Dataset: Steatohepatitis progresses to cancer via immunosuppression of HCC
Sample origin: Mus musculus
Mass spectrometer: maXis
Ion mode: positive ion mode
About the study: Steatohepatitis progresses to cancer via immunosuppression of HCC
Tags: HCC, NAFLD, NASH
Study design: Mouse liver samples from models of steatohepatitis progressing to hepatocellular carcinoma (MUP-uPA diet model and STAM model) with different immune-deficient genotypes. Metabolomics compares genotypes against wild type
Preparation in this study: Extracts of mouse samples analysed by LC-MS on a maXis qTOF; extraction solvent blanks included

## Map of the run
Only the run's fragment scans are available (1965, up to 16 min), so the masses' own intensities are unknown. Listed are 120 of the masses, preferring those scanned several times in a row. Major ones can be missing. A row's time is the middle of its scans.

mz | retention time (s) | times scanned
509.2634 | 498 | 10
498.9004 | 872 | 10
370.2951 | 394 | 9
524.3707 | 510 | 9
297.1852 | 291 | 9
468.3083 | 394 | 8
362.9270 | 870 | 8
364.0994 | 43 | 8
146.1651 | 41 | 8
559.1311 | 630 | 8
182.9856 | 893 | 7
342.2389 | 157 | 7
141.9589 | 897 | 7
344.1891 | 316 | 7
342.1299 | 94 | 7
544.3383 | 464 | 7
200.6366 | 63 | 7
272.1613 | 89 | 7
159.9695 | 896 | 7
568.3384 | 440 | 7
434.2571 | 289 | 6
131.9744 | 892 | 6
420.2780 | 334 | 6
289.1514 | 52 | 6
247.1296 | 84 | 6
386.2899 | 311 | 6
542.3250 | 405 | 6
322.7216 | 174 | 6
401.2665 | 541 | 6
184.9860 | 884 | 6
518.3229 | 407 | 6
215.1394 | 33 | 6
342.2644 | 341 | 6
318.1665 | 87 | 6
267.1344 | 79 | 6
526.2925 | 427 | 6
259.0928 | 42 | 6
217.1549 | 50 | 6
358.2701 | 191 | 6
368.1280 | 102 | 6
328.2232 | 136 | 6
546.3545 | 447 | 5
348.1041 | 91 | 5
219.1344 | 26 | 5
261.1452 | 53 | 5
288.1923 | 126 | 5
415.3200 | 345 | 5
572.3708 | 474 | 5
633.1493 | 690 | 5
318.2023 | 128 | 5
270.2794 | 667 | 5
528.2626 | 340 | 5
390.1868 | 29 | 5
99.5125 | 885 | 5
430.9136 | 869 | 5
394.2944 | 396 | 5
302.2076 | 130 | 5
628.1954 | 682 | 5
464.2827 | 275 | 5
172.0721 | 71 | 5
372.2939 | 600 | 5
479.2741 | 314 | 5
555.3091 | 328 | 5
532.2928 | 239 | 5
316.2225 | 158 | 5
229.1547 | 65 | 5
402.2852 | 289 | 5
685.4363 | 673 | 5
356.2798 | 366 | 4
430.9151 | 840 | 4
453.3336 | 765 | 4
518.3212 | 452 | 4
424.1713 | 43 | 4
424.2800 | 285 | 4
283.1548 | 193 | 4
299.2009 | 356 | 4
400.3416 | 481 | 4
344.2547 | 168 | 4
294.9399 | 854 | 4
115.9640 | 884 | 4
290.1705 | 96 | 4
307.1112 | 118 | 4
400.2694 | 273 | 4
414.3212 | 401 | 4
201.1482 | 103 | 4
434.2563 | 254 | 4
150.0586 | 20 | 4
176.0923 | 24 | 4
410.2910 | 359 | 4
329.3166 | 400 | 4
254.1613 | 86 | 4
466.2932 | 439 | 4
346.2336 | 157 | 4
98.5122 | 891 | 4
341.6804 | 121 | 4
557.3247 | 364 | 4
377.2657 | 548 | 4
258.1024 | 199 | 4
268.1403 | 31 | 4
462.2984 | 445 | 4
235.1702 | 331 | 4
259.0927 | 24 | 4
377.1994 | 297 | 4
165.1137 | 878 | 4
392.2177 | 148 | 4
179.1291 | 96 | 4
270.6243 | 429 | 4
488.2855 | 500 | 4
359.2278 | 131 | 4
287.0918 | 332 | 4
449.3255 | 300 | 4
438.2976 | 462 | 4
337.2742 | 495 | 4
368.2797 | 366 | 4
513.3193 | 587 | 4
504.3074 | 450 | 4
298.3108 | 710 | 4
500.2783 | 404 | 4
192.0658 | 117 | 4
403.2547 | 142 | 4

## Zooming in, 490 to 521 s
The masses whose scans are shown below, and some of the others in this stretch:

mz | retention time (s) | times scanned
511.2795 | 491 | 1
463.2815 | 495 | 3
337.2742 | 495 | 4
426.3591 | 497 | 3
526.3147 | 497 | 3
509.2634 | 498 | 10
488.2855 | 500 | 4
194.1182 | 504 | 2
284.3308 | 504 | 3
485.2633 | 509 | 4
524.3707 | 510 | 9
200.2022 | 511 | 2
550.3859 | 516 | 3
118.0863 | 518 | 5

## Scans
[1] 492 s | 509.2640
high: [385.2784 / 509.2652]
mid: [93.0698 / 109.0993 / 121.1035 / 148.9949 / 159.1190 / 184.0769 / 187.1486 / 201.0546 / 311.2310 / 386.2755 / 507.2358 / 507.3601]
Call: Ion formula probably C25H43NaO7P+. This ion alone may not settle the call.

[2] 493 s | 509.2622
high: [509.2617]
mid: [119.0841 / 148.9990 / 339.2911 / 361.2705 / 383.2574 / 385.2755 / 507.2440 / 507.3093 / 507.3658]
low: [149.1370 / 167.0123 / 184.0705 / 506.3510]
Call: No formula scored well. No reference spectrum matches.

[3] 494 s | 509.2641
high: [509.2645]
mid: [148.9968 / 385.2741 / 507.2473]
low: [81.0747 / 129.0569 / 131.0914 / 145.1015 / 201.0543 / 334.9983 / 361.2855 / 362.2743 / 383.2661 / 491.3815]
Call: Fragments with one fitting formula: 145.1015 C11H13+. No formula scored well. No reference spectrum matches.

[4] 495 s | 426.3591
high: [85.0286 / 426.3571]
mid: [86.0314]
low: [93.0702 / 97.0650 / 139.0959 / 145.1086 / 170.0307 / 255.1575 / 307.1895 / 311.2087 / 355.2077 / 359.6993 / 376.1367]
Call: Ion formula probably C25H48NO4+.
Assigned peaks: 85.0286 = C4H5O2+; 93.0702 = C7H9+; 97.0650 = C6H9O+; 255.1575 = C14H23O4+; 426.3571 = C25H48NO4+ (precursor)

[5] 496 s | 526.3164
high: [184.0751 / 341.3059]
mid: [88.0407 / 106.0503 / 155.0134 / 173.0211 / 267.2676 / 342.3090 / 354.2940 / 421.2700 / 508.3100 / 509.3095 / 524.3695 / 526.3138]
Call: Tentatively the lipid LPS 18:0 (C24H48NO9P, [M+H]+).
Assigned peaks: 88.0407 = C3H6NO2+; 106.0503 = C3H8NO3+; 173.0211 = C3H10O6P+; 267.2676 = C18H35O+; 341.3059 = C21H41O3+; 421.2700 = C21H42O6P+; 526.3138 = C24H49NO9P+ (precursor)

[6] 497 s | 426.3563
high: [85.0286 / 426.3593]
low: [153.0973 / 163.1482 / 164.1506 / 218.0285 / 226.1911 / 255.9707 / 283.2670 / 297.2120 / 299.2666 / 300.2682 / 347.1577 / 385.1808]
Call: Ion formula probably C25H48NO4+.
Assigned peaks: 85.0286 = C4H5O2+; 163.1482 = C12H19+; 426.3593 = C25H48NO4+ (precursor)

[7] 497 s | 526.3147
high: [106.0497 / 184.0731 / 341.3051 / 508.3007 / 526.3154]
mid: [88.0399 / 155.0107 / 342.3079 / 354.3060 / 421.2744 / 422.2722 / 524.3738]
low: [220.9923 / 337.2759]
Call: Probably LPS 18:0, C24H48NO9P, as [M+H]+.
Assigned peaks: 88.0399 = C3H6NO2+; 106.0497 = C3H8NO3+; 155.0107 = C3H8O5P+; 184.0731 = C5H15NO4P+; 337.2759 = C21H37O3+; 341.3051 = C21H41O3+; 421.2744 = C21H42O6P+; 508.3007 = C24H47NO8P+; 526.3154 = C24H49NO9P+ (precursor)

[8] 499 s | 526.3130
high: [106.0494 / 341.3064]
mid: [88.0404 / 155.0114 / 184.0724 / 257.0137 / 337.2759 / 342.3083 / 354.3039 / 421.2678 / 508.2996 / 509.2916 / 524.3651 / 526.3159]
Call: Probably LPS 18:0, C24H48NO9P, as [M+H]+.
Assigned peaks: 88.0404 = C3H6NO2+; 106.0494 = C3H8NO3+; 184.0724 = C5H15NO4P+; 337.2759 = C21H37O3+; 341.3064 = C21H41O3+; 421.2678 = C21H42O6P+; 508.2996 = C24H47NO8P+; 509.2916 = C24H46O9P+; 526.3159 = C24H49NO9P+ (precursor)

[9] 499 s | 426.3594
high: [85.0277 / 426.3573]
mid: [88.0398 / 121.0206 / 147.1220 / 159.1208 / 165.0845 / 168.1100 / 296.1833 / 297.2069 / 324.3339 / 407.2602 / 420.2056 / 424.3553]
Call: Ion formula probably C25H48NO4+. This scan alone may not settle the call.

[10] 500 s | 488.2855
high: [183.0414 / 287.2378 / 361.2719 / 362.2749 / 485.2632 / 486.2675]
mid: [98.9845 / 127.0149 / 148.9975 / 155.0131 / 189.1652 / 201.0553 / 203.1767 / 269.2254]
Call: No formula scored well. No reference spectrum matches.

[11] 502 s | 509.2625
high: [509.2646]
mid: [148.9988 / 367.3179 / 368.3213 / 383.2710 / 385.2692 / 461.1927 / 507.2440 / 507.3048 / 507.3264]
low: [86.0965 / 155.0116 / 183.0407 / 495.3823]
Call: Fragments with one fitting formula: 86.0965 C5H12N+. No formula scored well. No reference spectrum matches.

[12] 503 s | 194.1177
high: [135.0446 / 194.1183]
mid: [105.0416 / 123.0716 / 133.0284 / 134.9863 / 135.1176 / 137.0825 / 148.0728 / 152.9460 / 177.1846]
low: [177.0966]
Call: Ion C11H16NO2+, likely [M+H]+ of C11H15NO2; structure open.

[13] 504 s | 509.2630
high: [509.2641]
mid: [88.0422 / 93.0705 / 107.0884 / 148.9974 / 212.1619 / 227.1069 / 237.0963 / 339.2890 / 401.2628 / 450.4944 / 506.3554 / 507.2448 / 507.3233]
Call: Fragments with one fitting formula: 93.0705 C7H9+. No formula scored well. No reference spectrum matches.

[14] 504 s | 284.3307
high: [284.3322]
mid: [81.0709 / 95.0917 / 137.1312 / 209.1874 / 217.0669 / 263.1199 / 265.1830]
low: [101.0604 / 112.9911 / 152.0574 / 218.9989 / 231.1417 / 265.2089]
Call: Fragments with one fitting formula: 81.0709 C6H9+. No formula scored well. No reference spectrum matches.

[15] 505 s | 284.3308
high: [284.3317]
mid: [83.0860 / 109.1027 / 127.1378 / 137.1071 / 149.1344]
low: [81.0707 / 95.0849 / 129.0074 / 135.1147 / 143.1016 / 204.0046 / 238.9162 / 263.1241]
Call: Fragments with one fitting formula: 83.0860 C6H11+, 81.0707 C6H9+. No formula scored well. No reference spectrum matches.

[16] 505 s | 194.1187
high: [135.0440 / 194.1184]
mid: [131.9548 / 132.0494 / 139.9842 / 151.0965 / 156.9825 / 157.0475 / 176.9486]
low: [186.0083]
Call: Ion formula probably C11H16NO2+. This scan alone may not settle the call.

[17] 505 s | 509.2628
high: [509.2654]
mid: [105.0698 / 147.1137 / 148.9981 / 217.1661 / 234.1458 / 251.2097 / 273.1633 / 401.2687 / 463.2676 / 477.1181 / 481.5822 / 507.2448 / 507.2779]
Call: No formula scored well. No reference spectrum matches.

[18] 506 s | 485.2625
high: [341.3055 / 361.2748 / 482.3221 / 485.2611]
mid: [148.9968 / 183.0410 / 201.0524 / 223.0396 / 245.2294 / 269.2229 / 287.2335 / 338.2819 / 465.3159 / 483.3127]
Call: [M+Na]+ of C23H43O7P; a weak lead is CCCCCC=CCC=CCCCCCCCC(=O)OCC(O)COP(=O)(O)OCC or something close to it. This ion alone may not settle the call.
Assigned peaks: 148.9968 = C2H7NaO4P+; 341.3055 = C21H41O3+; 361.2748 = C21H38NaO3+; 485.2611 = C23H43NaO7P+ (precursor)

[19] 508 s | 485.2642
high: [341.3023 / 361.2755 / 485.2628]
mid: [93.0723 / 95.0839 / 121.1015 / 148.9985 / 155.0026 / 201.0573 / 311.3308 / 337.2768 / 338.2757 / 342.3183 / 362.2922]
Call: Ion formula probably C23H43NaO7P+. This ion alone may not settle the call.

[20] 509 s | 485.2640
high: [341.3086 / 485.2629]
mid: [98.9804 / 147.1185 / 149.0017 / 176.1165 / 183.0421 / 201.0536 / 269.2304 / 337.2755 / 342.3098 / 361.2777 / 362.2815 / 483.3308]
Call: Ion formula probably C23H43NaO7P+. This ion alone may not settle the call.

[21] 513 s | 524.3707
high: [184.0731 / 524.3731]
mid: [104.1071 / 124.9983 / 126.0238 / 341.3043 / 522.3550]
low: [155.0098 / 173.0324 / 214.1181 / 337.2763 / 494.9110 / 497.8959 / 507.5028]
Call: lysophosphatidylcholine; LPC 18:0; C26H54NO7P; [M+H]+.
Assigned peaks: 104.1071 = C5H14NO+; 124.9983 = C2H6O4P+; 155.0098 = C3H8O5P+; 184.0731 = C5H15NO4P+; 214.1181 = C7H21NO4P+; 341.3043 = C21H41O3+; 524.3731 = C26H55NO7P+ (precursor)

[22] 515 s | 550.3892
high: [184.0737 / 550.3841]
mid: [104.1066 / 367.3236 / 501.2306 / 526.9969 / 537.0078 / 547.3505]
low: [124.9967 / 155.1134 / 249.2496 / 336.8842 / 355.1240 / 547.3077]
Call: Fragments are those of a lysophosphatidylcholine. Mass fits LPC 20:1, C28H56NO7P, as [M+H]+.
Assigned peaks: 104.1066 = C5H14NO+; 550.3841 = C28H57NO7P+ (precursor)

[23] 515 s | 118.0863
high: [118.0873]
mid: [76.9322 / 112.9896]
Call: Ion formula probably C5H12NO2+. This scan alone may not settle the call.

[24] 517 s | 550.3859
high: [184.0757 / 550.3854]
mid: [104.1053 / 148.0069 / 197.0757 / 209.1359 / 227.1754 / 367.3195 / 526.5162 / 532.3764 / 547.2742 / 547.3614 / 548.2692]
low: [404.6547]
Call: Ion formula probably C28H57NO7P+.

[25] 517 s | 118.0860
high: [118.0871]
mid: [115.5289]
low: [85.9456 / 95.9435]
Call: Composition C5H12NO2+; not identified further. This scan alone may not settle the call.

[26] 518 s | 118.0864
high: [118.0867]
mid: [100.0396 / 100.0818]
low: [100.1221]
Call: Ion formula probably C5H12NO2+.

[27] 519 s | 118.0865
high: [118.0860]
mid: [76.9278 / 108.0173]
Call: Composition C5H12NO2+; not identified further.

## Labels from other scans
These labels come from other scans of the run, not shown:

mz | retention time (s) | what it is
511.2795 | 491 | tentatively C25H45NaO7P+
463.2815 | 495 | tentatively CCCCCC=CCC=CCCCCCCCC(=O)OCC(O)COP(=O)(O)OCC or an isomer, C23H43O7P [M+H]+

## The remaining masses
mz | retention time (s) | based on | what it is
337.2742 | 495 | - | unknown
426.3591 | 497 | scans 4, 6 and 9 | tentatively C25H48NO4+
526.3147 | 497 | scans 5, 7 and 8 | likely LPS 18:0, C24H48NO9P [M+H]+
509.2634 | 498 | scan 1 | tentatively C25H43NaO7P+
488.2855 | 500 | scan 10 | unknown
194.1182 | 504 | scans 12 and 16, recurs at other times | probably C11H15NO2 [M+H]+ (perhaps background, or a peak's tail)
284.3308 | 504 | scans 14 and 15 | unknown
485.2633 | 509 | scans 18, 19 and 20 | tentatively CCCCCC=CCC=CCCCCCCCC(=O)OCC(O)COP(=O)(O)OCC or an isomer, C23H43O7P [M+Na]+
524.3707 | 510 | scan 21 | LPC 18:0, C26H54NO7P [M+H]+
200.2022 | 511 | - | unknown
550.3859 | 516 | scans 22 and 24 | LPC 20:1, C28H56NO7P [M+H]+
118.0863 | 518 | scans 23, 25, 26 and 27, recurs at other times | tentatively C5H12NO2+ (perhaps background, or a peak's tail)